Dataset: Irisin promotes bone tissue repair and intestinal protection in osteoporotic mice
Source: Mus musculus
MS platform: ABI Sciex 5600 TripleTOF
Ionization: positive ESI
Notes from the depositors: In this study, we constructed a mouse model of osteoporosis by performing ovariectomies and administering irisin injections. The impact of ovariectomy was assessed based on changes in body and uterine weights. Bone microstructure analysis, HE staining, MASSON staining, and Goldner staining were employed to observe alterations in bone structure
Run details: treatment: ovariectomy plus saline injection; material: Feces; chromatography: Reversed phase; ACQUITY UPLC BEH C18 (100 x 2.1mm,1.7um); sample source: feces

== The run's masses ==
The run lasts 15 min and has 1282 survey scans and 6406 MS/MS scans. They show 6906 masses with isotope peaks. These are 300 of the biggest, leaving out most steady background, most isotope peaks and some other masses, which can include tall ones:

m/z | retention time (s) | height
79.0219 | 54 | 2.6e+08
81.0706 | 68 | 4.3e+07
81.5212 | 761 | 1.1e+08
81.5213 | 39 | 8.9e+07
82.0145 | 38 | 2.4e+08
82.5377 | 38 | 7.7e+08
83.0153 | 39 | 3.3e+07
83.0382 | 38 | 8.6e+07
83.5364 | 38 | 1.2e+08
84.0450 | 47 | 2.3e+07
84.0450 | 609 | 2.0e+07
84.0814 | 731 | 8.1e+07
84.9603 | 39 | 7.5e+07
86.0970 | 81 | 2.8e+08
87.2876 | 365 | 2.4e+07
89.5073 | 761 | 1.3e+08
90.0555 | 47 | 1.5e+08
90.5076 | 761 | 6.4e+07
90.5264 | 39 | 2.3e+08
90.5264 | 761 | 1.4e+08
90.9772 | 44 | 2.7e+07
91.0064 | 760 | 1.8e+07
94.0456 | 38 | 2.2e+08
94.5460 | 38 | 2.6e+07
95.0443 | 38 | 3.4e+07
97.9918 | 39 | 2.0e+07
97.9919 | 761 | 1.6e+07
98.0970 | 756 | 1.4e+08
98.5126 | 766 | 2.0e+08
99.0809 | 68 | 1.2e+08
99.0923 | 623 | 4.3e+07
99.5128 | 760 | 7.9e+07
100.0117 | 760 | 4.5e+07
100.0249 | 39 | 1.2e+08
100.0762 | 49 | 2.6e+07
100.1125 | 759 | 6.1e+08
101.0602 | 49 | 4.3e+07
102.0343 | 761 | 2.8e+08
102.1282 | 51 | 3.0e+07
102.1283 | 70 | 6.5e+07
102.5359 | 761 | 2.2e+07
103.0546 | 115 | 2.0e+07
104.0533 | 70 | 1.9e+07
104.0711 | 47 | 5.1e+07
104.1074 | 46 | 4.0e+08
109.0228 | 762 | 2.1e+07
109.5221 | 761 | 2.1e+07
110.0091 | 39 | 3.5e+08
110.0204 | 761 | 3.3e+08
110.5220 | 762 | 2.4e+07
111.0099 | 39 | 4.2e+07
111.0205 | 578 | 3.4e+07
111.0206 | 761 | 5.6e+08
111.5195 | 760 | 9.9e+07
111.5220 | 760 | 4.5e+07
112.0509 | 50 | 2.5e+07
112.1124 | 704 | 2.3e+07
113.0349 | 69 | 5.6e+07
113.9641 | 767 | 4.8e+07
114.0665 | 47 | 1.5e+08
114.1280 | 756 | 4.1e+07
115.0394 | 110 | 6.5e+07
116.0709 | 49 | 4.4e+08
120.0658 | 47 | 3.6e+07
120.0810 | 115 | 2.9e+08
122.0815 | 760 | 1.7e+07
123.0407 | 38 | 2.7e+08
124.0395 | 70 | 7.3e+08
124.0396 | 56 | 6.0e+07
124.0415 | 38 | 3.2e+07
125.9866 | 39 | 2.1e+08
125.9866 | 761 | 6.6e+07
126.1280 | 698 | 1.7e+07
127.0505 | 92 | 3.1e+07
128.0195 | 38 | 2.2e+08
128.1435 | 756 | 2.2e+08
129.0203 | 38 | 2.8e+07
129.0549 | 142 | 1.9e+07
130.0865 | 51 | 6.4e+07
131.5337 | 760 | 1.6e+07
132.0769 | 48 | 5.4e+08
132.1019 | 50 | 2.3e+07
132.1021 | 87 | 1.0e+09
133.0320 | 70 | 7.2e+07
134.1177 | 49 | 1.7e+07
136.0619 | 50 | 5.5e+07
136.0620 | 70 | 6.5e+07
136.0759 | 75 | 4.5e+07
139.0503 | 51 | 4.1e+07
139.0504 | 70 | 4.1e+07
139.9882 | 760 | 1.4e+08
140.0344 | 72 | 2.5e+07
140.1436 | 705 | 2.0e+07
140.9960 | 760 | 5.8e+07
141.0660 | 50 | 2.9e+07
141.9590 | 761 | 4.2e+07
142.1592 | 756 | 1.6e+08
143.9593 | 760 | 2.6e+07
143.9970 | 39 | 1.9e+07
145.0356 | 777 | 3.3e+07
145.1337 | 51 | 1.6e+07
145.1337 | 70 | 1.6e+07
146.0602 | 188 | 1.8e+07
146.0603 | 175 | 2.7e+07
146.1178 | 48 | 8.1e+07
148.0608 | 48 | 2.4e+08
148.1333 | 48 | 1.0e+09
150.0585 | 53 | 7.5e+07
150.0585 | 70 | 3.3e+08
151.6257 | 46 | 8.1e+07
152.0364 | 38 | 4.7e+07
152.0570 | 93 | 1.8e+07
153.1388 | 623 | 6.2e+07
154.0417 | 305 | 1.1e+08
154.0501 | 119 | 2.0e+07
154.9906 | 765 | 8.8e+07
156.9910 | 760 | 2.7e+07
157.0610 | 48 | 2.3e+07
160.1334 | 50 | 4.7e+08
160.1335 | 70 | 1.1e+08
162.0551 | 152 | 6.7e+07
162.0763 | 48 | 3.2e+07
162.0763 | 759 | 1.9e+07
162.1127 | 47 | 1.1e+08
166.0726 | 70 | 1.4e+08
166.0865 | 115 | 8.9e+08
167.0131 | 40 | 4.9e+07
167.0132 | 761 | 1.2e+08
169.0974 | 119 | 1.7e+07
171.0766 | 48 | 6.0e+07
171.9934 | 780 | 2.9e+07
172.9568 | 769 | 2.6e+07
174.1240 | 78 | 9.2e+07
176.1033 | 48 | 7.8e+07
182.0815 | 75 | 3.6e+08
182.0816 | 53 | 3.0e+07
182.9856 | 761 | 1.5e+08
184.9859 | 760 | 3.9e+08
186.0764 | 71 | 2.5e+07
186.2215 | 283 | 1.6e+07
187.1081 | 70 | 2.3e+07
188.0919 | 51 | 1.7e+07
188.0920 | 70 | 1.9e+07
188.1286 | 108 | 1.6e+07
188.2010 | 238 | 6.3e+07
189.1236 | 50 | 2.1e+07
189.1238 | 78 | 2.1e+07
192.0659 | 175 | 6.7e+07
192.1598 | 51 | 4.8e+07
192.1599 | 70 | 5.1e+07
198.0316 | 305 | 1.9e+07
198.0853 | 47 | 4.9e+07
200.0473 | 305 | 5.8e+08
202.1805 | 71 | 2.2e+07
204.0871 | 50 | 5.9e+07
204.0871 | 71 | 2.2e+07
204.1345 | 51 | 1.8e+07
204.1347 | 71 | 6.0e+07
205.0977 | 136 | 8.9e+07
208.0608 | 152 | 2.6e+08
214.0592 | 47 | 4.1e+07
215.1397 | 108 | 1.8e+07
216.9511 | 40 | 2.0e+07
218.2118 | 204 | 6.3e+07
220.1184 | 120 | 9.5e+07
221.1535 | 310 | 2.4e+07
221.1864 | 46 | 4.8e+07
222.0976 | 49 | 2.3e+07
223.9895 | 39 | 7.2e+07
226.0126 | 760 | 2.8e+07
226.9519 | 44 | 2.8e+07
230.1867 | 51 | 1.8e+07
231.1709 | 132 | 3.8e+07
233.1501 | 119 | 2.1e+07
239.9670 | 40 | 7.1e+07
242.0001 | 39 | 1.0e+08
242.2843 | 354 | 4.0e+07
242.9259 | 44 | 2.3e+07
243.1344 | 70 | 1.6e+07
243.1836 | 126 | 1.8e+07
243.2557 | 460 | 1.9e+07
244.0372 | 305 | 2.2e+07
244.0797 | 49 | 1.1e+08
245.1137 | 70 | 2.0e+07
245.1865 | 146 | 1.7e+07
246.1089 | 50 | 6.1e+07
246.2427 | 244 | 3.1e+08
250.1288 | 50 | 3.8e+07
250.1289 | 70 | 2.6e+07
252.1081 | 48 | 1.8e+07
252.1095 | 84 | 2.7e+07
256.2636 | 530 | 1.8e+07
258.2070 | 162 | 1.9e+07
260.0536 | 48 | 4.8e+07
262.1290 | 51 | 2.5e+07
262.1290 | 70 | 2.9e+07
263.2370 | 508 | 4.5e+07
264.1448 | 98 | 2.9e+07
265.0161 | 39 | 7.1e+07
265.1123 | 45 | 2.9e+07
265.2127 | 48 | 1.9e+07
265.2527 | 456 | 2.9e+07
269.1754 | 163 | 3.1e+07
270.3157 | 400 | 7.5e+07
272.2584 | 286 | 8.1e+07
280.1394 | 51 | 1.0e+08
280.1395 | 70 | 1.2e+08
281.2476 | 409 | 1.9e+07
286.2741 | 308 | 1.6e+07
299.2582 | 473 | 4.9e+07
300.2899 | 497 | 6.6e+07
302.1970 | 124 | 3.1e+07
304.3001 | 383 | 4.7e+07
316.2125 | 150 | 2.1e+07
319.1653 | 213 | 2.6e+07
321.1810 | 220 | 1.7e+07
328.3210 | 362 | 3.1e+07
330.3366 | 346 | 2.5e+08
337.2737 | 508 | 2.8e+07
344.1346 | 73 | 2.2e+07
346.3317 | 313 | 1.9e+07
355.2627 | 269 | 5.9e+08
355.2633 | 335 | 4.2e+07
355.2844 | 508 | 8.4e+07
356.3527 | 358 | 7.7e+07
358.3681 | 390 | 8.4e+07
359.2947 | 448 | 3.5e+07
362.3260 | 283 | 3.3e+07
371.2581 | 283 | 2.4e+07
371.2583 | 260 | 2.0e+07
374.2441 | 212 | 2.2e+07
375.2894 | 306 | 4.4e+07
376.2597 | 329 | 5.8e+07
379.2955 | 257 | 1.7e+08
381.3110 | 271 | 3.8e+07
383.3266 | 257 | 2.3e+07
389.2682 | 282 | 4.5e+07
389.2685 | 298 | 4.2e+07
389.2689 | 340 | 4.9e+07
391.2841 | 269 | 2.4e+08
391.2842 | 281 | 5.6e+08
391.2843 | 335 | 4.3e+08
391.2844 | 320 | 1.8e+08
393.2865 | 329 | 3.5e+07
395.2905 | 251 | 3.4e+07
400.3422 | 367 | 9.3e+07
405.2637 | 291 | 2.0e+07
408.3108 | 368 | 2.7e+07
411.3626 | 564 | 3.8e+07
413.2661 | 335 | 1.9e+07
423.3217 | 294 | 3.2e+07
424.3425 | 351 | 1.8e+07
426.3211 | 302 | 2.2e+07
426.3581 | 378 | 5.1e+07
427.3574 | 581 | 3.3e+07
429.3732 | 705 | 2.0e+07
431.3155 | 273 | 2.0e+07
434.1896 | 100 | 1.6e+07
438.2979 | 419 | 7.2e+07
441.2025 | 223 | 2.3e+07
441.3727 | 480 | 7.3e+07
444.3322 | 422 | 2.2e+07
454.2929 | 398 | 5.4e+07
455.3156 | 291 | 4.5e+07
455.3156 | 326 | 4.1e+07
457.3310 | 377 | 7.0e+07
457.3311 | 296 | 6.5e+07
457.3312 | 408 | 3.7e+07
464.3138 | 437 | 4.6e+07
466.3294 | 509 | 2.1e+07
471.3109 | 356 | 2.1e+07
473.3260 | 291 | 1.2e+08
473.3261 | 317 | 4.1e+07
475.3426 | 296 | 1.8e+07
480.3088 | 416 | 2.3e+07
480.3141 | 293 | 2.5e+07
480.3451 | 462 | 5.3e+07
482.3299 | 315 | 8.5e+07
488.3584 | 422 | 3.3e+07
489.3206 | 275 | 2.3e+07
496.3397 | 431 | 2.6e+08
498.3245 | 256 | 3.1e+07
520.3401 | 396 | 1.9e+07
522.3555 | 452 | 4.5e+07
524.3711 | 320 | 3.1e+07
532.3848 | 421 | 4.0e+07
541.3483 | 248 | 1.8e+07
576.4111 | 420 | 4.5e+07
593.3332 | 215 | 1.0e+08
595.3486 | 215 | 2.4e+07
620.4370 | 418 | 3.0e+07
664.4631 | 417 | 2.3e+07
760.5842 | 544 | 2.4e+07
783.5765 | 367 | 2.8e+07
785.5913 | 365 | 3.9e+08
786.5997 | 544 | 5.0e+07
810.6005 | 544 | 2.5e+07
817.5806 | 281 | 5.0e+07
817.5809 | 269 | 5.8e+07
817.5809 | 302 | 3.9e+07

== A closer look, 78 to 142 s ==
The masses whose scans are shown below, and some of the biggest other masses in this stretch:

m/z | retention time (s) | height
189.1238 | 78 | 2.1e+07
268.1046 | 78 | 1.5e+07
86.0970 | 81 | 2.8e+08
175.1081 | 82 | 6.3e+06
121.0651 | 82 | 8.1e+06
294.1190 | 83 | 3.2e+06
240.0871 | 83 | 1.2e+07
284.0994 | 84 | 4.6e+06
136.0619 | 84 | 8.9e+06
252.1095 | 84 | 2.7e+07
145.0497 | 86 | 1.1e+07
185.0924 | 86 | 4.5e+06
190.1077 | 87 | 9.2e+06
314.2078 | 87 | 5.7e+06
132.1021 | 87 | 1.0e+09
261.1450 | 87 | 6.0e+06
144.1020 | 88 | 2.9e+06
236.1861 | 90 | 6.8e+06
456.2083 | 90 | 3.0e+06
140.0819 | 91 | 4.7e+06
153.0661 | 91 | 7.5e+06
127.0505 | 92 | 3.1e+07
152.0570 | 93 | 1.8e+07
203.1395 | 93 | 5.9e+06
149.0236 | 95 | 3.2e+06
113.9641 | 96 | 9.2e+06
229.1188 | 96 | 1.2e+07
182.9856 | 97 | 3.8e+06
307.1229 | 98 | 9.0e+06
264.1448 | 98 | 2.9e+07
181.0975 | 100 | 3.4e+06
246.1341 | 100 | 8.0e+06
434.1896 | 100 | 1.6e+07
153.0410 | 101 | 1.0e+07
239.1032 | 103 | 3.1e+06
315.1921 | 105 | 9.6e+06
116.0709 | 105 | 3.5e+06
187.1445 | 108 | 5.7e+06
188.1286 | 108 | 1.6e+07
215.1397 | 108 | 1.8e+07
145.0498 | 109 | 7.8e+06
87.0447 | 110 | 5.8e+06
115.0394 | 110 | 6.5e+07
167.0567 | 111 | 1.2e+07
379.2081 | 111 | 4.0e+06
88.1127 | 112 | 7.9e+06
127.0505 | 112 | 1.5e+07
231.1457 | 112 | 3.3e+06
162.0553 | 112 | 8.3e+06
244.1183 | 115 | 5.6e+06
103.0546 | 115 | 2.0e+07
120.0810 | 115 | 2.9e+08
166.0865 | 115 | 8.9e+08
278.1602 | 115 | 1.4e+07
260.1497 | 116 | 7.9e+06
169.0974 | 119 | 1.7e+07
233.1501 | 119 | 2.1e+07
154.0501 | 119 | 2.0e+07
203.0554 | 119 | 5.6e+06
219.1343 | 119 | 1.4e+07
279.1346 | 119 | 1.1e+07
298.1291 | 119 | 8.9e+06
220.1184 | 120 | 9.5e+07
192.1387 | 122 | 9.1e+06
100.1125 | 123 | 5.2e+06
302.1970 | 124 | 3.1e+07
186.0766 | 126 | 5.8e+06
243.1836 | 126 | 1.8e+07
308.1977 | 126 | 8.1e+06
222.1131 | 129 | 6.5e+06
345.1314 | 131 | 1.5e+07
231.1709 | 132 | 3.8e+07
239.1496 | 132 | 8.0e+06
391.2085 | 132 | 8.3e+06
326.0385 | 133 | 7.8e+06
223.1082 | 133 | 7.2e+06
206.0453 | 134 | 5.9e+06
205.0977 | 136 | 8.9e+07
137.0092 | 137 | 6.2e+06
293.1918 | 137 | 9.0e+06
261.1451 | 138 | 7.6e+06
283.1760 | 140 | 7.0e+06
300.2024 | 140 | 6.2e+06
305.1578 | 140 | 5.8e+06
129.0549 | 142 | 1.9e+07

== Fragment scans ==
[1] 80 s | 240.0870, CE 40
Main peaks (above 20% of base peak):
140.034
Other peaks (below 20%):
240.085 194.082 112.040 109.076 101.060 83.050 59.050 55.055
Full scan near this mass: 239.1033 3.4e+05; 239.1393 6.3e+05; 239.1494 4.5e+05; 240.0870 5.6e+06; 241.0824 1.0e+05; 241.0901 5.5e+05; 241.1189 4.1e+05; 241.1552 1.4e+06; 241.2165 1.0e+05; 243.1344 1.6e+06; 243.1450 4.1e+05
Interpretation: Likely formula C11H13NO5 ([M+H]+, ion C11H14NO5+). (p = 0.95). Likely class: Pyridines and derivatives.
Peaks:
240.085: C11H14NO5+ precursor
140.034: C6H6NO3+ loss of C5H8O2
112.040: C5H6NO2+ loss of C6H8O3
101.060: C5H9O2+ loss of C6H5NO3
83.050: C5H7O+ loss of C6H7NO4
59.050: C3H7O+ loss of C8H7NO4
55.055: C4H7+ loss of C7H7NO5

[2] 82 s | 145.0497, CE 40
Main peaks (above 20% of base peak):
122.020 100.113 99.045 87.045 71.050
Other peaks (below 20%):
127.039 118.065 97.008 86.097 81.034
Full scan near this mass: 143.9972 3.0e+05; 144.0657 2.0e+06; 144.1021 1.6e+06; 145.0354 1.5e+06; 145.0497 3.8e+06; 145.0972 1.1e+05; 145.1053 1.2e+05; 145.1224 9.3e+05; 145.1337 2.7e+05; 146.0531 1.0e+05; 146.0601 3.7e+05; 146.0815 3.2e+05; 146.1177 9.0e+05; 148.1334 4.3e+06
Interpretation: Precursor loses H2O to 127.039, CH2O2 to 99.045, CH2O2 + H2O to 81.034, C2H2O3 to 71.050. Small ions: 127.039 C6H7O3+, 99.045 C5H7O2+, 87.045 C4H7O2+, 81.034 C5H5O+, 71.050 C4H7O+.

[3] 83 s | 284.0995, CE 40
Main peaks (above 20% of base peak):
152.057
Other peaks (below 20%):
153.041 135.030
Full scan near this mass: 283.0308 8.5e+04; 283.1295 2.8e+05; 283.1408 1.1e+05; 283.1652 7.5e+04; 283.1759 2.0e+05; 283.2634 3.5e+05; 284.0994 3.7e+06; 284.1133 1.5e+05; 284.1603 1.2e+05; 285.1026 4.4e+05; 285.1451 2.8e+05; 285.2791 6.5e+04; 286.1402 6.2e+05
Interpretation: Likely formula C10H13N5O5 ([M+H]+, ion C10H14N5O5+). (p = 1.00). Likely class: Purine nucleosides.
Peaks:
153.041: C5H5N4O2+ loss of C5H9NO3
152.057: C5H6N5O+ loss of C5H8O4
Ranked candidates for C10H13N5O5 [M+H]+:
Guanosine, Nc1nc2c(ncn2C2OC(CO)C(O)C2O)c(=O)[nH]1 43%
none of these 57%

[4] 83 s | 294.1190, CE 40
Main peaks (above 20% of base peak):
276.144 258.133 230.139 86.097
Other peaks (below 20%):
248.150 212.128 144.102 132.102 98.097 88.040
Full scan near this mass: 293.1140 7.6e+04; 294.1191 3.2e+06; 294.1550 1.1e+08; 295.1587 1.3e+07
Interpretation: Ion formula probably C11H20NO8+. The spectrum may be mixed.

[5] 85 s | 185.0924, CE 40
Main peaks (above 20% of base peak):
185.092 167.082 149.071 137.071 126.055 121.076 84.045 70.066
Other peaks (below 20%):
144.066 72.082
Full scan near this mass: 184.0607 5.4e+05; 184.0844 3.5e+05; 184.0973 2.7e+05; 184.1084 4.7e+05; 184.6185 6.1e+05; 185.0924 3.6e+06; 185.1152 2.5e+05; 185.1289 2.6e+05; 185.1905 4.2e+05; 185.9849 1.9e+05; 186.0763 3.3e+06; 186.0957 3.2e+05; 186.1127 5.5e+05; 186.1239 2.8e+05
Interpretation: Composition C8H13N2O3+; not identified further. (p = 1.00). Likely class: Diazines.
Peaks:
185.092: C8H13N2O3+ precursor
167.082: C8H11N2O2+ loss of H2O
149.071: C8H9N2O+ loss of 2 H2O
144.066: C6H10NO3+ loss of C2H3N
137.071: C7H9N2O+ loss of CH4O2
126.055: C6H8NO2+ loss of C2H5NO
121.076: C7H9N2+ loss of CH2O2 + H2O
84.045: C4H6NO+ loss of C4H7NO2
72.082: C4H10N+ loss of C4H3NO3
70.066: C4H8N+ loss of C4H5NO3
Ranked candidates for C8H12N2O3 [M+H]+:
Cc1nccc(C(O)C(O)CO)n1 (in silico) 8%
3-[3-(hydroxymethyl)pyrazin-2-yl]propane-1,2-diol, OCc1nccnc1CC(O)CO 7%
1-(5-methylpyrazin-2-yl)propane-1,2,3-triol, Cc1cnc(C(O)C(O)CO)cn1 6%
1-(6-methylpyrazin-2-yl)propane-1,2,3-triol, Cc1cncc(C(O)C(O)CO)n1 6%
none of these 73%

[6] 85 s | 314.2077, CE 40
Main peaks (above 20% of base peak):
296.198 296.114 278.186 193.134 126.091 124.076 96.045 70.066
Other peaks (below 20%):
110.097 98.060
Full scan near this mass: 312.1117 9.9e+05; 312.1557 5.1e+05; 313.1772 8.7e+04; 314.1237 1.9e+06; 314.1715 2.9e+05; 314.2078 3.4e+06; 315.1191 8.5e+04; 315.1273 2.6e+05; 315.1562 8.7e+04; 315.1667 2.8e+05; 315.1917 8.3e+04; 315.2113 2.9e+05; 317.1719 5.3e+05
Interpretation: Ion formula probably C15H28N3O4+. (p = 0.88).
Peaks:
296.198: C15H26N3O3+ loss of H2O
193.134: C11H17N2O+ loss of C4H11NO3
126.091: C7H12NO+ loss of C8H16N2O3
124.076: C7H10NO+ loss of C8H18N2O3
110.097: C7H12N+
98.060: C5H8NO+
96.045: C5H6NO+
70.066: C4H8N+

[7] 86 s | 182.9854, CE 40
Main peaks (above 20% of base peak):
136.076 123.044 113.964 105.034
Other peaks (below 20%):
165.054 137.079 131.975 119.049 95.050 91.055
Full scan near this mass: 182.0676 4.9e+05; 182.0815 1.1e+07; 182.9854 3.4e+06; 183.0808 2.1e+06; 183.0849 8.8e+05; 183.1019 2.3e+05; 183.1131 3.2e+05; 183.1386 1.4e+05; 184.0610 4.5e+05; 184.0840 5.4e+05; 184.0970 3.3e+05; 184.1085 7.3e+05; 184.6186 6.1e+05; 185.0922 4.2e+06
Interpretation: Reads as inorganic or metal-containing ion. This scan alone may not settle the call. (p = 0.78) The spectrum may be mixed.

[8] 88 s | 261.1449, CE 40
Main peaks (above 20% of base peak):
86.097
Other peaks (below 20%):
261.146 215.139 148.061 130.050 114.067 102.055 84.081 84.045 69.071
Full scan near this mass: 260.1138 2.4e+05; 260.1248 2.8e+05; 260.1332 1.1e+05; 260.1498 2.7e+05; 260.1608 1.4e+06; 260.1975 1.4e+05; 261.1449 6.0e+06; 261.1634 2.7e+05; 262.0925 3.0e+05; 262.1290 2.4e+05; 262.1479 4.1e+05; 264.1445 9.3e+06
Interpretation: Level 2: Leu-Glu | C11H20N2O5 | [M+H]+ | CC(C)CC(N)C(=O)NC(CCC(=O)O)C(=O)O Regioisomers cannot be ruled out by MS2. Compound class: Organic acids and derivatives > Carboxylic acids and derivatives.
Peaks:
261.146: C11H21N2O5+ precursor
148.061: C5H10NO4+ loss of C6H11NO
130.050: C5H8NO3+ loss of C6H13NO2
102.055: C4H8NO2+ loss of C7H13NO3
86.097: C5H12N+ loss of C6H9NO5
84.081: C5H10N+ loss of C6H11NO5
84.045: C4H6NO+ loss of C7H15NO4
69.071: C5H9+ loss of C6H12N2O5

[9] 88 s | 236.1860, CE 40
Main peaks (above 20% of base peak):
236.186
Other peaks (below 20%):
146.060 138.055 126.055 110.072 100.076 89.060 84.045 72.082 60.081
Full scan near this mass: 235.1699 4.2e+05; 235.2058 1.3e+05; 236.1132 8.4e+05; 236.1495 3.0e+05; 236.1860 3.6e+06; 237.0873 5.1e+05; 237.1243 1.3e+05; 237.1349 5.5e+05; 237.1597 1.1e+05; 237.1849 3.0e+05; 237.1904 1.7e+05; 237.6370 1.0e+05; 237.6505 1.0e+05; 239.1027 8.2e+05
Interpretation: [M]+ of C11H26NO4; best candidate, uncertain: C[N+](C)(C)CCOCCOCCOCCO. This scan alone may not settle the call. (p = 0.60).
Peaks:
236.186: C11H26NO4+ precursor
100.076: C5H10NO+
89.060: C4H9O2+ loss of C7H17NO2
84.045: C4H6NO+
72.082: C4H10N+ loss of C7H16O4
60.081: C3H10N+ loss of C8H16O4
Ranked candidates for C11H26NO4 [M]+:
C[N+](C)(C)CCOCCOCCOCCO 60%
none of these 40%

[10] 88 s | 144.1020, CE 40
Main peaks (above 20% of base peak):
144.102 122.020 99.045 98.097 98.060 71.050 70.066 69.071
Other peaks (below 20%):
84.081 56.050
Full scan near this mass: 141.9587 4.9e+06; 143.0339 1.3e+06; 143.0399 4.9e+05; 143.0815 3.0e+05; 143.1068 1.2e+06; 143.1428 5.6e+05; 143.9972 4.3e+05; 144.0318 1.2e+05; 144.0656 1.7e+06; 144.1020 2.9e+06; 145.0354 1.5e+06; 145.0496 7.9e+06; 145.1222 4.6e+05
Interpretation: Composition C7H14NO2+; not identified further. (p = 0.99).
Peaks:
144.102: C7H14NO2+ precursor
99.045: C5H7O2+ loss of C2H7N
98.097: C6H12N+ loss of CH2O2
98.060: C5H8NO+ loss of C2H6O
84.081: C5H10N+ loss of C2H4O2
71.050: C4H7O+ loss of C3H7NO
70.066: C4H8N+ loss of C3H6O2
69.071: C5H9+ loss of C2H5NO2
56.050: C3H6N+ loss of C4H8O2

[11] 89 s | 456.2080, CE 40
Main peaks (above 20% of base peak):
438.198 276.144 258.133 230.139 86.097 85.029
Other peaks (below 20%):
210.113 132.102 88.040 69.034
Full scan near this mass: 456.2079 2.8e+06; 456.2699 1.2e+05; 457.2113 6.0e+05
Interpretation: Composition C18H34NO12+; not identified further. (p = 1.00).
Peaks:
438.198: C18H32NO11+ loss of H2O
276.144: C12H22NO6+ loss of C6H12O6
258.133: C12H20NO5+ loss of C6H14O7
230.139: C11H20NO4+
210.113: C11H16NO3+
132.102: C6H14NO2+
88.040: C3H6NO2+
86.097: C5H12N+
85.029: C4H5O2+
69.034: C4H5O+

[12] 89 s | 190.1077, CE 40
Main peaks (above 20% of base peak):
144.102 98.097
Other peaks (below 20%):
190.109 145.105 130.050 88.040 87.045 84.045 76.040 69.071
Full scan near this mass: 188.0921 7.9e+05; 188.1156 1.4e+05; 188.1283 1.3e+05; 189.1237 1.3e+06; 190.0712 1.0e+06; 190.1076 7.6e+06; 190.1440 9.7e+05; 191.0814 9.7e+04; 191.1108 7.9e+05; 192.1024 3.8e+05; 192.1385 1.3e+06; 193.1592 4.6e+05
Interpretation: Composition C8H16NO4+; not identified further. (p = 1.00). Likely class: Carboxylic acids and derivatives.
Peaks:
190.109: C8H16NO4+ precursor
144.102: C7H14NO2+ loss of CH2O2
130.050: C5H8NO3+ loss of C3H8O
98.097: C6H12N+ loss of C2H4O4
88.040: C3H6NO2+ loss of C5H10O2
84.045: C4H6NO+ loss of C4H10O3
76.040: C2H6NO2+ loss of C6H10O2
69.071: C5H9+ loss of C3H7NO4

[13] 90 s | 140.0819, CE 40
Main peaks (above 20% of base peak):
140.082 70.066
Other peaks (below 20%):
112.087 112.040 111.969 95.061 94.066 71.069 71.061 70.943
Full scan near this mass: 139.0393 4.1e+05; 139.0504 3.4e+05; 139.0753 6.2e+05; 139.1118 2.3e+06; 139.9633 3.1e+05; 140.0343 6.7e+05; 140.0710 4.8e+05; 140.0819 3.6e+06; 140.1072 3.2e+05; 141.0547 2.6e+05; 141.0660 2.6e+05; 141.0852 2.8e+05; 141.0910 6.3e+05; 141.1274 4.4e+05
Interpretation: Likely formula C6H9N3O ([M+H]+, ion C6H10N3O+). (p = 0.92).
Peaks:
140.082: C6H10N3O+ precursor
112.087: C5H10N3+ loss of CO
70.066: C4H8N+ loss of C2H2N2O
Ranked candidates for C6H9N3O [M+H]+:
2-amino-5-ethylidene-1-methylimidazol-4-one, CC=C1C(=O)NC(=N)N1C 25%
none of these 75%

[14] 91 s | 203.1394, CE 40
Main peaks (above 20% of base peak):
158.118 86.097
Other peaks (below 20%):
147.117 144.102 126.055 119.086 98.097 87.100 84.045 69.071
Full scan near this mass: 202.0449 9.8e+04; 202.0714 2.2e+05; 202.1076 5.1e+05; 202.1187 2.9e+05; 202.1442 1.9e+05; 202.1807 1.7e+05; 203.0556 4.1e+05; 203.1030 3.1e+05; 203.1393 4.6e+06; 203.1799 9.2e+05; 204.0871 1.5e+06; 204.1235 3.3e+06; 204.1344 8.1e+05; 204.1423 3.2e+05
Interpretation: Likely formula C9H18N2O3 ([M+H]+, ion C9H19N2O3+). (p = 0.95). Likely class: Carboxylic acids and derivatives.
Peaks:
158.118: C8H16NO2+ loss of CH3NO
144.102: C7H14NO2+ loss of C2H5NO
98.097: C6H12N+ loss of C3H7NO3
86.097: C5H12N+ loss of C4H7NO3
84.045: C4H6NO+ loss of C5H13NO2
69.071: C5H9+ loss of C4H10N2O3
Ranked candidates for C9H18N2O3 [M+H]+:
Leu-ala, CC(C)CC(N)C(=O)NC(C)C(=O)O 21%
H-ile-ala-oh, CCC(C)C(N)C(=O)NC(C)C(=O)O 6%
none of these 73%

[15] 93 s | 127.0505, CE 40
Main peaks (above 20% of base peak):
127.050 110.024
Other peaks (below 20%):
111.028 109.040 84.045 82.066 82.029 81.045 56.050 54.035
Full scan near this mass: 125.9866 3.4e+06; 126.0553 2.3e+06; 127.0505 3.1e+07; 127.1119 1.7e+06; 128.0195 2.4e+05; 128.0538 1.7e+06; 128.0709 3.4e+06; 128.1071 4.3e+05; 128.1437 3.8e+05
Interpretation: Thymine, C5H6N2O2, [M+H]+, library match (level 2). SMILES Cc1c[nH]c(=O)[nH]c1=O. Compound class: Diazines.
Peaks:
127.050: C5H7N2O2+ precursor
110.024: C5H4NO2+ loss of NH3
109.040: C5H5N2O+ loss of H2O
84.045: C4H6NO+ loss of HNCO
82.029: C4H4NO+ loss of CH3NO
81.045: C4H5N2+ loss of CH2O2
56.050: C3H6N+ loss of C2HNO2
54.035: C3H4N+ loss of C2H3NO2

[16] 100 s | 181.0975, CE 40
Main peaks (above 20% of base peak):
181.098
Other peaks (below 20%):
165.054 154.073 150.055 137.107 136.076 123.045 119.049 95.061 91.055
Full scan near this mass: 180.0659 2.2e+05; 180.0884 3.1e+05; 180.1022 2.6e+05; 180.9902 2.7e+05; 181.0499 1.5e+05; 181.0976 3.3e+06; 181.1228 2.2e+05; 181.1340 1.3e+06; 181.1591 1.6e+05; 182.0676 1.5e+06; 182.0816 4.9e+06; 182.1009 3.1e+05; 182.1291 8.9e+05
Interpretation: Composition C9H13N2O2+; not identified further. (p = 0.96).
Peaks:
181.098: C9H13N2O2+ precursor
150.055: C8H8NO2+ loss of CH5N
137.107: C8H13N2+ loss of CO2
136.076: C8H10NO+ loss of CH3NO
123.045: C7H7O2+ loss of C2H6N2
119.049: C8H7O+ loss of CH6N2O
95.061: C5H7N2+ loss of C4H6O2
91.055: C7H7+ loss of C2H6N2O2

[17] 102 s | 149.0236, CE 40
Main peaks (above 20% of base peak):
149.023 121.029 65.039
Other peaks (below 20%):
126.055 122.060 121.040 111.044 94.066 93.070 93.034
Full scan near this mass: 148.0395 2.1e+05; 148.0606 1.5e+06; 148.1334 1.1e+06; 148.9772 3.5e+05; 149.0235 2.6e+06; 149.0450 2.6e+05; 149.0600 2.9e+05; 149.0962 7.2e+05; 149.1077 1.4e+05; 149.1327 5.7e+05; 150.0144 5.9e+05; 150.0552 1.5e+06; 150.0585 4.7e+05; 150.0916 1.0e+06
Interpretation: Composition C8H5O3+; not identified further. (p = 0.99).
Peaks:
149.023: C8H5O3+ precursor
121.029: C7H5O2+ loss of CO
93.034: C6H5O+ loss of C2O2
65.039: C5H5+ loss of C3O3

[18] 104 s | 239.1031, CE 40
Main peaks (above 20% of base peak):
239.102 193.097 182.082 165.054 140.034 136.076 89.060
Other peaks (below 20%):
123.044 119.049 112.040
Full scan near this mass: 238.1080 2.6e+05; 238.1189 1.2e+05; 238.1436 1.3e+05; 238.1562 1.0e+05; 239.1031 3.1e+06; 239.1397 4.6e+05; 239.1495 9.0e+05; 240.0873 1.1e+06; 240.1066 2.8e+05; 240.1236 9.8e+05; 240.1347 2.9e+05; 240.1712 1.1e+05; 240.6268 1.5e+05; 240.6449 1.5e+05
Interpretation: C11H14N2O4, [M+H]+: Gly-Tyr or an isomer (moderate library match). NCC(=O)NC(Cc1ccc(O)cc1)C(=O)O. Belongs to Organic acids and derivatives > Carboxylic acids and derivatives.
Peaks:
239.102: C11H15N2O4+ precursor
193.097: C10H13N2O2+ loss of CH2O2
182.082: C9H12NO3+ loss of C2H3NO
165.054: C9H9O3+ loss of C2H6N2O
140.034: C6H6NO3+ loss of C5H9NO
136.076: C8H10NO+ loss of C3H5NO3
123.044: C7H7O2+ loss of C4H8N2O2
119.049: C8H7O+ loss of C3H8N2O3

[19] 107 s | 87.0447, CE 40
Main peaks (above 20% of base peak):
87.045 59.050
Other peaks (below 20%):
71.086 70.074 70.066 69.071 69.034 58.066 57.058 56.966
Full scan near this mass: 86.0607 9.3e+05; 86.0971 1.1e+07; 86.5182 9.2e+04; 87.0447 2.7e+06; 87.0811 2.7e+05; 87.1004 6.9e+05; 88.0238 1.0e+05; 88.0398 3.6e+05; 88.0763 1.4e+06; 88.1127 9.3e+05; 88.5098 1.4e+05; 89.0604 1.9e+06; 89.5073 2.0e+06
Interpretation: Composition C4H7O2+; not identified further. (p = 0.91).
Peaks:
87.045: C4H7O2+ precursor
69.034: C4H5O+ loss of H2O
59.050: C3H7O+ loss of CO
Ranked candidates for C4H6O2 [M+H]+:
CC(=O)C(C)=O 14%
2-methoxycyclopropan-1-one, COC1CC1=O 7%
3,3-dimethyloxiran-2-one, CC1(C)OC1=O 7%
3-methoxyprop-1-yn-1-ol, COCC#CO 6%
2-ethoxyethynol, CCOC#CO 4%
none of these 62%

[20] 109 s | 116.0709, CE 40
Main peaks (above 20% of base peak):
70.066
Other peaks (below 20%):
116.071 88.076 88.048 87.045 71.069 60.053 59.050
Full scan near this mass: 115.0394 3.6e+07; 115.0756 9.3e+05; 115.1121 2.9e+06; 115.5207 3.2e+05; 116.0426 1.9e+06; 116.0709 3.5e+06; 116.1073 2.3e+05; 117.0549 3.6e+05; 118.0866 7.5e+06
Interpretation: Composition C5H10NO2+; not identified further. (p = 1.00). Likely class: Carboxylic acids and derivatives. May be an in-source fragment.
Peaks:
116.071: C5H10NO2+ precursor
87.045: C4H7O2+ loss of CH3N
70.066: C4H8N+ loss of CH2O2
59.050: C3H7O+ loss of C2H3NO

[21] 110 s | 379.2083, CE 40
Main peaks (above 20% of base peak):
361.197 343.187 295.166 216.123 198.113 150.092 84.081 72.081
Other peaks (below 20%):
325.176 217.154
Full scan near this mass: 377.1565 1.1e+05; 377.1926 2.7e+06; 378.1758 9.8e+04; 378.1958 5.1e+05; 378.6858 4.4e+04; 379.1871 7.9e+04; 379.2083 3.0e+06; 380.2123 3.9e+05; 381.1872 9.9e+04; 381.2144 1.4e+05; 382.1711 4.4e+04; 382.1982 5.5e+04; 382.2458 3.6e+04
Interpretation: Likely formula C16H30N2O8 ([M+H]+, ion C16H31N2O8+). (p = 0.98). Likely class: Carboxylic acids and derivatives.
Peaks:
361.197: C16H29N2O7+ loss of H2O
343.187: C16H27N2O6+ loss of 2 H2O
325.176: C16H25N2O5+ loss of 3 H2O
295.166: C15H23N2O4+
216.123: C10H18NO4+ loss of C6H13NO4
198.113: C10H16NO3+ loss of C6H15NO5
150.092: C9H12NO+
84.081: C5H10N+
72.081: C4H10N+
Ranked candidates for C16H30N2O8 [M+H]+:
CC(C)C(NC(=O)C(NCC(=O)C(O)C(O)C(O)CO)C(C)C)C(=O)O (in silico) 12%
CC(C)C(NC(=O)C(NCC1(O)OC(CO)C(O)C1O)C(C)C)C(=O)O (in silico) 4%
none of these 84%

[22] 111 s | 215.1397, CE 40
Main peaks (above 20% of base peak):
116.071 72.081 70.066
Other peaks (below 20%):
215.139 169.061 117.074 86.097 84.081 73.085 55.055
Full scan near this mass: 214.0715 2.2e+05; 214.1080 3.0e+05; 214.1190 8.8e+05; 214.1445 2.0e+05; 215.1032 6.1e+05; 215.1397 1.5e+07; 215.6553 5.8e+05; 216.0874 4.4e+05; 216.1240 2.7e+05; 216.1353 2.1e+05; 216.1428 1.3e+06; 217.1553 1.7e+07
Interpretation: Level 2: Valylproline | C10H18N2O3 | [M+H]+ | CC(C)C(N)C(=O)N1CCCC1C(=O)O. (Organic acids and derivatives / Carboxylic acids and derivatives).
Peaks:
215.139: C10H19N2O3+ precursor
116.071: C5H10NO2+ from *N1CCCC1C(=O)O
86.097: C5H12N+ loss of C5H7NO3
84.081: C5H10N+ loss of C5H9NO3
72.081: C4H10N+ valine immonium
70.066: C4H8N+ pyrrolinium (proline/pyrrolidine immonium)
55.055: C4H7+ loss of C6H12N2O3

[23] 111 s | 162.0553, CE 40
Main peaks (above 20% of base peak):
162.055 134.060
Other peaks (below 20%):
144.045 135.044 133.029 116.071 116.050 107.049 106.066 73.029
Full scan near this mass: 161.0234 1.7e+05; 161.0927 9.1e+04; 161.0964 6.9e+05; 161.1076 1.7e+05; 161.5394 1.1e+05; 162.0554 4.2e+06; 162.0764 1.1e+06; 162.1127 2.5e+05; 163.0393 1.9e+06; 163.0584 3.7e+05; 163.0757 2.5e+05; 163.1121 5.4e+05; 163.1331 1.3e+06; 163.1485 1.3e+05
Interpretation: Composition C9H8NO2+; not identified further. (p = 0.99).
Peaks:
162.055: C9H8NO2+ precursor
144.045: C9H6NO+ loss of H2O
135.044: C8H7O2+ loss of HCN
134.060: C8H8NO+ loss of CO
133.029: C8H5O2+ loss of CH3N
116.050: C8H6N+ loss of CH2O2
107.049: C7H7O+ loss of C2HNO
106.066: C7H8N+ loss of C2O2
73.029: C3H5O2+ loss of C6H3N

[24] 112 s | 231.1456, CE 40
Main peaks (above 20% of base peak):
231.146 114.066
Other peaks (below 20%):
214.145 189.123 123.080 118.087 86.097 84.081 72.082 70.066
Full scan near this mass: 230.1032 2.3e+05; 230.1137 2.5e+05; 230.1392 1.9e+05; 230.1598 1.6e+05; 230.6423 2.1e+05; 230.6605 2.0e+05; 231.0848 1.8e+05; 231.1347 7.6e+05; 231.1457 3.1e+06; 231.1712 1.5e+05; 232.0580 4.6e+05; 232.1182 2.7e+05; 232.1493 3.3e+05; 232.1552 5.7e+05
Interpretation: Likely formula C9H18N4O3 ([M+H]+, ion C9H19N4O3+). (p = 0.95). Likely class: Carboxylic acids and derivatives.
Peaks:
231.146: C9H19N4O3+ precursor
189.123: C8H17N2O3+ loss of CH2N2
118.087: C5H12NO2+ loss of C4H7N3O
114.066: C4H8N3O+ loss of C5H11NO2
86.097: C5H12N+ loss of C4H7N3O3
84.081: C5H10N+ loss of C4H9N3O3
72.082: C4H10N+ loss of C5H9N3O3
70.066: C4H8N+ loss of C5H11N3O3

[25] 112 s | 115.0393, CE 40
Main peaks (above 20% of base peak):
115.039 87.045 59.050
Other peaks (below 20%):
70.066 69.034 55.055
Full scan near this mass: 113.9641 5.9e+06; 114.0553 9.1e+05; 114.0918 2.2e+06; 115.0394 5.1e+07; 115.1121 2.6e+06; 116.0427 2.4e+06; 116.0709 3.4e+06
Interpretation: The ion is best explained as C5H7O3+.
Peaks:
115.039: C5H7O3+ precursor
87.045: C4H7O2+ loss of CO
69.034: C4H5O+ loss of CH2O2
59.050: C3H7O+ loss of C2O2

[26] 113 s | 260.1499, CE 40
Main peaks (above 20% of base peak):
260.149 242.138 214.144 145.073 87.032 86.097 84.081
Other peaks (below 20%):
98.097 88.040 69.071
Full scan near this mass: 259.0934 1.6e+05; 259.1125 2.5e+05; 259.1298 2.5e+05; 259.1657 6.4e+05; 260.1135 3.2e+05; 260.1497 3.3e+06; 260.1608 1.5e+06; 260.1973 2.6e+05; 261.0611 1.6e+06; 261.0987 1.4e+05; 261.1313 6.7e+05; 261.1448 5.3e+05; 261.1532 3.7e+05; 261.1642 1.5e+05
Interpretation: Composition C12H22NO5+; not identified further. (p = 0.98). Likely class: Carboxylic acids and derivatives.
Peaks:
260.149: C12H22NO5+ precursor
214.144: C11H20NO3+ loss of CH2O2
98.097: C6H12N+ loss of C6H10O5
88.040: C3H6NO2+ loss of C9H16O3
86.097: C5H12N+ loss of C7H10O5
84.081: C5H10N+ loss of C7H12O5
69.071: C5H9+ loss of C7H13NO5

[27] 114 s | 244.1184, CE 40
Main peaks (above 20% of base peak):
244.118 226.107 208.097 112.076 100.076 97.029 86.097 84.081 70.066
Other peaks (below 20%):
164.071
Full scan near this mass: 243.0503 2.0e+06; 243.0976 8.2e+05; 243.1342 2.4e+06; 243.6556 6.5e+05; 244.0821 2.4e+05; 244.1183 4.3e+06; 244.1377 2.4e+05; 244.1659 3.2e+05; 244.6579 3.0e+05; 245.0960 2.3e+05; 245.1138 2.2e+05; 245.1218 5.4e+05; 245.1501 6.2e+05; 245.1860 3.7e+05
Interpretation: Composition C11H18NO5+; not identified further. (p = 0.99).
Peaks:
244.118: C11H18NO5+ precursor
226.107: C11H16NO4+ loss of H2O
208.097: C11H14NO3+ loss of 2 H2O
164.071: C9H10NO2+
112.076: C6H10NO+ loss of C5H8O4
100.076: C5H10NO+ loss of C6H8O4
97.029: C5H5O2+ loss of C6H13NO3
86.097: C5H12N+ loss of C6H6O5
84.081: C5H10N+ loss of C6H8O5
70.066: C4H8N+ loss of C7H10O5
Ranked candidates for C11H19NO6 [M+H-H2O]+:
O=C1CCCCN1CC1(O)OC(CO)C(O)C1O (in silico) 9%
O=C1CCCCN1CC1(O)OCC(O)C(O)C1O (in silico) 4%
none of these 87%

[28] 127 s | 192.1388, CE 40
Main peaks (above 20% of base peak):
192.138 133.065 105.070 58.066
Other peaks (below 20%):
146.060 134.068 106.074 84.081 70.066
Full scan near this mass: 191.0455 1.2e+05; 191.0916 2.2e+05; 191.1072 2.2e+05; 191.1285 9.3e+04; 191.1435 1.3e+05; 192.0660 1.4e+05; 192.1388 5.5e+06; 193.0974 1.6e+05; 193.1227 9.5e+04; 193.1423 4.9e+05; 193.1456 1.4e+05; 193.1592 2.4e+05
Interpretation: [M]+ of C12H18NO; a weak lead is (4-acetylphenyl)methyl-trimethylazanium, CC(=O)c1ccc(C[N+](C)(C)C)cc1 or something close to it. (p = 0.52).
Peaks:
192.138: C12H18NO+ precursor
133.065: C9H9O+ loss of C3H9N
105.070: C8H9+ loss of C4H9NO
58.066: C3H8N+ loss of C9H10O
Ranked candidates for C12H18NO [M]+:
(4-acetylphenyl)methyl-trimethylazanium, CC(=O)c1ccc(C[N+](C)(C)C)cc1 43%
none of these 57%

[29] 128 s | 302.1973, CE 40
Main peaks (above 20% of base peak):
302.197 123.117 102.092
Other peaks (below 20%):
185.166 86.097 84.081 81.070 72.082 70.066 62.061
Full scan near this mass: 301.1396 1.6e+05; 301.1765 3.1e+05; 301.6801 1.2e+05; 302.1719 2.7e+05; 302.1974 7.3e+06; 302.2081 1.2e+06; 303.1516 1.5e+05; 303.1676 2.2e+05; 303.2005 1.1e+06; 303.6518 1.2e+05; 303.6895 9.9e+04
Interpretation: Ion formula probably C15H28NO5+. (p = 0.74).
Peaks:
302.197: C15H28NO5+ precursor
123.117: C9H15+ loss of C6H13NO5
102.092: C5H12NO+
86.097: C5H12N+
84.081: C5H10N+
81.070: C6H9+
72.082: C4H10N+
70.066: C4H8N+
62.061: C2H8NO+
Ranked candidates for C15H27NO5 [M+H]+:
CC1(C)CC(OC(=O)CCC(=O)O)CC(C)(C)N1CCO 18%
CCON1C(C)(C)CC(OC(=O)CCC(=O)O)CC1(C)C 5%
none of these 77%

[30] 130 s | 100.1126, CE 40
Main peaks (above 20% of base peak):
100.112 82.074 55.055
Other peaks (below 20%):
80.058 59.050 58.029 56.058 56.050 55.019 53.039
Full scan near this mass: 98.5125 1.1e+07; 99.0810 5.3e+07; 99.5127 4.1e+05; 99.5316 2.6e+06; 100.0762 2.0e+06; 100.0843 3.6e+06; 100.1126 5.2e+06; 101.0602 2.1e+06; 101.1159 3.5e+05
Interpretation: Composition C6H14N+; not identified further. This scan alone may not settle the call. The spectrum may be mixed.

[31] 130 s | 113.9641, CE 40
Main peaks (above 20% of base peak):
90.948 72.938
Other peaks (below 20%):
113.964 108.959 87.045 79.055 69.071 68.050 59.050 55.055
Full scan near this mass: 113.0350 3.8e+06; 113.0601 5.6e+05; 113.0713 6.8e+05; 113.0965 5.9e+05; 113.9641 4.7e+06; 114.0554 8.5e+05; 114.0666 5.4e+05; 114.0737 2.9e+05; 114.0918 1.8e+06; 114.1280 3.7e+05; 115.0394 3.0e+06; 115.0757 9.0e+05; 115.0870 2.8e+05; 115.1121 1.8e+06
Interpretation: Likely iron adduct ion: FeC2H4NO+. (p = 0.97)

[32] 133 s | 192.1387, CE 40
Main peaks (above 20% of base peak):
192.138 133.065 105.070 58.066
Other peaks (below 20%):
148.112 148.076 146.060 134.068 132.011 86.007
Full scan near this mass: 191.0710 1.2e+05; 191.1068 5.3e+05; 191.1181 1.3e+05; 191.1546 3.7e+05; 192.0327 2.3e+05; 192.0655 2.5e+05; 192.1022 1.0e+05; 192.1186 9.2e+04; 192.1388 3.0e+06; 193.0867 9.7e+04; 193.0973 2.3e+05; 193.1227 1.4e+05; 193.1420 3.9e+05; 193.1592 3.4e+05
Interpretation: [M]+ of C12H18NO; a weak lead is (4-acetylphenyl)methyl-trimethylazanium, CC(=O)c1ccc(C[N+](C)(C)C)cc1 or something close to it. (p = 0.52).
Peaks:
192.138: C12H18NO+ precursor
148.112: C10H14N+ loss of C2H4O
148.076: C9H10NO+ loss of C3H8
133.065: C9H9O+ loss of C3H9N
105.070: C8H9+ loss of C4H9NO
58.066: C3H8N+ loss of C9H10O
Ranked candidates for C12H18NO [M]+:
(4-acetylphenyl)methyl-trimethylazanium, CC(=O)c1ccc(C[N+](C)(C)C)cc1 42%
none of these 58%

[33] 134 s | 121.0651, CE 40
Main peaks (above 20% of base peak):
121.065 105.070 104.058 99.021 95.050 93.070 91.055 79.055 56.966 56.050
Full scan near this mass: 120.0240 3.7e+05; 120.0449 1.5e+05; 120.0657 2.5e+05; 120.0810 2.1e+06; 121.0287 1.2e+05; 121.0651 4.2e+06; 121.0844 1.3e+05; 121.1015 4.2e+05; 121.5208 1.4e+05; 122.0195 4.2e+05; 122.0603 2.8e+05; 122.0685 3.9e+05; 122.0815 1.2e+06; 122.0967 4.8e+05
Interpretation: Ion formula probably C8H9O+. (p = 0.73).
Peaks:
121.065: C8H9O+ precursor
95.050: C6H7O+ loss of C2H2
93.070: C7H9+ loss of CO
91.055: C7H7+ loss of CH2O
79.055: C6H7+ loss of C2H2O

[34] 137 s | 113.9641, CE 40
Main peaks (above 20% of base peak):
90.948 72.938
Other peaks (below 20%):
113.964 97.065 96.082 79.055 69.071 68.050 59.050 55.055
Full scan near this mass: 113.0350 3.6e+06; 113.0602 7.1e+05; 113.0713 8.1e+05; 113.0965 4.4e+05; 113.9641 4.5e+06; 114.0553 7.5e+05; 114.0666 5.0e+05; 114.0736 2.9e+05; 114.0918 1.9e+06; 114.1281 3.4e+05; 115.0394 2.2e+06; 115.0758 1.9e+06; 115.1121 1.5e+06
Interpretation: Likely iron adduct ion: FeC2H4NO+. (p = 0.97)

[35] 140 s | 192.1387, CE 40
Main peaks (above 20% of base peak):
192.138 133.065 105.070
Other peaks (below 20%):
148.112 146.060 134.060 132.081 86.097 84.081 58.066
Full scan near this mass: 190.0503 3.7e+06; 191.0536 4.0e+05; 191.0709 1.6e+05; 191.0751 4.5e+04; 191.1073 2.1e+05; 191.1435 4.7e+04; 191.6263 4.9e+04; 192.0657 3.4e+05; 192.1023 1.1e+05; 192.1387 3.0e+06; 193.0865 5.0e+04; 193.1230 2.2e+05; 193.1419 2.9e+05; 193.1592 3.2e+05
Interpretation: [M]+ of C12H18NO; a weak lead is (4-acetylphenyl)methyl-trimethylazanium, CC(=O)c1ccc(C[N+](C)(C)C)cc1 or something close to it. (p = 0.52).
Peaks:
192.138: C12H18NO+ precursor
148.112: C10H14N+ loss of C2H4O
134.060: C8H8NO+ loss of C4H10
133.065: C9H9O+ loss of C3H9N
132.081: C9H10N+ loss of C3H8O
105.070: C8H9+ loss of C4H9NO
86.097: C5H12N+ loss of C7H6O
84.081: C5H10N+ loss of C7H8O
58.066: C3H8N+ loss of C9H10O
Ranked candidates for C12H18NO [M]+:
(4-acetylphenyl)methyl-trimethylazanium, CC(=O)c1ccc(C[N+](C)(C)C)cc1 42%
none of these 58%

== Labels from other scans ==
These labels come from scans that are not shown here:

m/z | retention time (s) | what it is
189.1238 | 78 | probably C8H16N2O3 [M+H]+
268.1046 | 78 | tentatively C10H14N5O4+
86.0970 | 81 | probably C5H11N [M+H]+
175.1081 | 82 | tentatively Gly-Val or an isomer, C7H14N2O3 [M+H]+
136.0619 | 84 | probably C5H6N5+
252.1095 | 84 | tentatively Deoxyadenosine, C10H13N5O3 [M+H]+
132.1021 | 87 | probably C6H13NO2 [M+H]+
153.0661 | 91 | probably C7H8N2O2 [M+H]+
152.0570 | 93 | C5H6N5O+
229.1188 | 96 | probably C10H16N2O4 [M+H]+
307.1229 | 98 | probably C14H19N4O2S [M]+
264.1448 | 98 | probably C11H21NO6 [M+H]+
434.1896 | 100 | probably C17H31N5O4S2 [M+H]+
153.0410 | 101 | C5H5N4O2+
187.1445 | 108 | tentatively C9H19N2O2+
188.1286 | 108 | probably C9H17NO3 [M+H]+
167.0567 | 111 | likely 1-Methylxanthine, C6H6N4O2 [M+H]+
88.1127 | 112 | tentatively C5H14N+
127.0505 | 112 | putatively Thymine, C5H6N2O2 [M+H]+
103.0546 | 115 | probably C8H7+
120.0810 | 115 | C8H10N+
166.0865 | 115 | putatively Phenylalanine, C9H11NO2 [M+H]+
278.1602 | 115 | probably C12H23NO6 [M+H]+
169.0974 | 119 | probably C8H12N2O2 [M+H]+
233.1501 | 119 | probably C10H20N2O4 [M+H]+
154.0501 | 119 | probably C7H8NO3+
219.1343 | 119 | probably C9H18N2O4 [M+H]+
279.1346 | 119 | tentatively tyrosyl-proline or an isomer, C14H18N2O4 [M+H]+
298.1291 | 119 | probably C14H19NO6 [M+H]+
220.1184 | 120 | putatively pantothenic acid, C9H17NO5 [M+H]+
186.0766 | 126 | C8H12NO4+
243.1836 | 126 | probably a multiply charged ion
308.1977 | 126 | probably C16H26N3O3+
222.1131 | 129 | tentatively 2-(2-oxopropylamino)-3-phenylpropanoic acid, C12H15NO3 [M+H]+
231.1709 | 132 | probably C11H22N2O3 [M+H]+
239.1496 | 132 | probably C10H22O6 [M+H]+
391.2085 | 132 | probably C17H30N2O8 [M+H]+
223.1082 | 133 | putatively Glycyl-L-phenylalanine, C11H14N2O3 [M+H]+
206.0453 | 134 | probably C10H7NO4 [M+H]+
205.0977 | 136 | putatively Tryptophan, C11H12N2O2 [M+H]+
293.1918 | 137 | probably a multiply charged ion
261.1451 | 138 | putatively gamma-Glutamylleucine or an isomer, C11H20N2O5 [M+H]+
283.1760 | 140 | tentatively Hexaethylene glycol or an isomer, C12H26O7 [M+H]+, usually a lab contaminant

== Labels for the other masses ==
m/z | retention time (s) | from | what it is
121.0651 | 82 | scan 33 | tentatively C8H9O+
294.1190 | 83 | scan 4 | tentatively C11H20NO8+ (the spectrum may be mixed)
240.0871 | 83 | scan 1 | probably C11H13NO5 [M+H]+
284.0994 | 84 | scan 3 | probably C10H13N5O5 [M+H]+
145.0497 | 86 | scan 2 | unknown
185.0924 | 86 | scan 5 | C8H13N2O3+
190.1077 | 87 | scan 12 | C8H16NO4+
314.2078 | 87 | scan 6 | tentatively C15H28N3O4+
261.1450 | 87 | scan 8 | putatively Leu-Glu or an isomer, C11H20N2O5 [M+H]+
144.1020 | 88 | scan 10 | C7H14NO2+
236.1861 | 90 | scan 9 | tentatively C[N+](C)(C)CCOCCOCCOCCO, C11H26NO4 [M]+, usually a lab contaminant
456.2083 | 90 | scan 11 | C18H34NO12+
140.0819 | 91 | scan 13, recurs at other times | probably C6H9N3O [M+H]+ (perhaps background, or a peak's tail)
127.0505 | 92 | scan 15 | putatively Thymine, C5H6N2O2 [M+H]+
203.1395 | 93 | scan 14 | probably C9H18N2O3 [M+H]+
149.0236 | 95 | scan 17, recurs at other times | C8H5O3+ (perhaps background, or a peak's tail)
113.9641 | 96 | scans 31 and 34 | probably an iron adduct ion
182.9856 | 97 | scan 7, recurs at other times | probably an inorganic or metal-containing ion (perhaps background, or a peak's tail)
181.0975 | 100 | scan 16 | C9H13N2O2+
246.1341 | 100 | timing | probably [M+H-H2O]+ of the molecule that gives 264.1448 (C11H21NO6)
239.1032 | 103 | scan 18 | tentatively Gly-Tyr or an isomer, C11H14N2O4 [M+H]+
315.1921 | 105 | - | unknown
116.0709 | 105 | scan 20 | C5H10NO2+
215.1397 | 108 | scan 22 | putatively Valylproline, C10H18N2O3 [M+H]+
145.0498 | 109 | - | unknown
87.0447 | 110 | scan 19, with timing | C4H7O2+, probably an in-source fragment of the molecule that gives 115.0394 (C5H7O3+)
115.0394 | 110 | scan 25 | C5H7O3+
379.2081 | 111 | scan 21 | probably C16H30N2O8 [M+H]+
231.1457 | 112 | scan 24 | probably C9H18N4O3 [M+H]+
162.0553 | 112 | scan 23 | C9H8NO2+
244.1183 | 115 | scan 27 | C11H18NO5+
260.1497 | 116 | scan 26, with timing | probably [M+H-H2O]+ of the molecule that gives 278.1602 (C12H23NO6)
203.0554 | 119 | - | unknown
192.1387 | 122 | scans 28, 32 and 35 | tentatively (4-acetylphenyl)methyl-trimethylazanium or an isomer, C12H18NO [M]+
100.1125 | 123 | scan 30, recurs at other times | probably C6H14N+ (the spectrum may be mixed) (perhaps background, or a peak's tail)
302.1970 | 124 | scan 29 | tentatively C15H28NO5+
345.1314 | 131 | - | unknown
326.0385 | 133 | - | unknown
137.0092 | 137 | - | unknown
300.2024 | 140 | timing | probably [M+NH4]+ of the molecule that gives 283.1760 (tentatively Hexaethylene glycol or an isomer), usually a lab contaminant
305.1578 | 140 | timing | probably [M+Na]+ of the molecule that gives 283.1760 (tentatively Hexaethylene glycol or an isomer), usually a lab contaminant
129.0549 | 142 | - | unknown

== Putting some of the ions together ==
- At 98 s, 2 masses probably come from one molecule, C11H21NO6: 264.1448 [M+H]+ and 246.1341 [M+H-H2O]+.
- At 115 s, 2 masses probably come from one molecule, C12H23NO6: 278.1602 [M+H]+ and 260.1497 [M+H-H2O]+.
- At 140 s, 3 masses probably come from one molecule, tentatively Hexaethylene glycol or an isomer (C12H26O7), usually a lab contaminant: 283.1760 [M+H]+, 305.1578 [M+Na]+ and 300.2024 [M+NH4]+.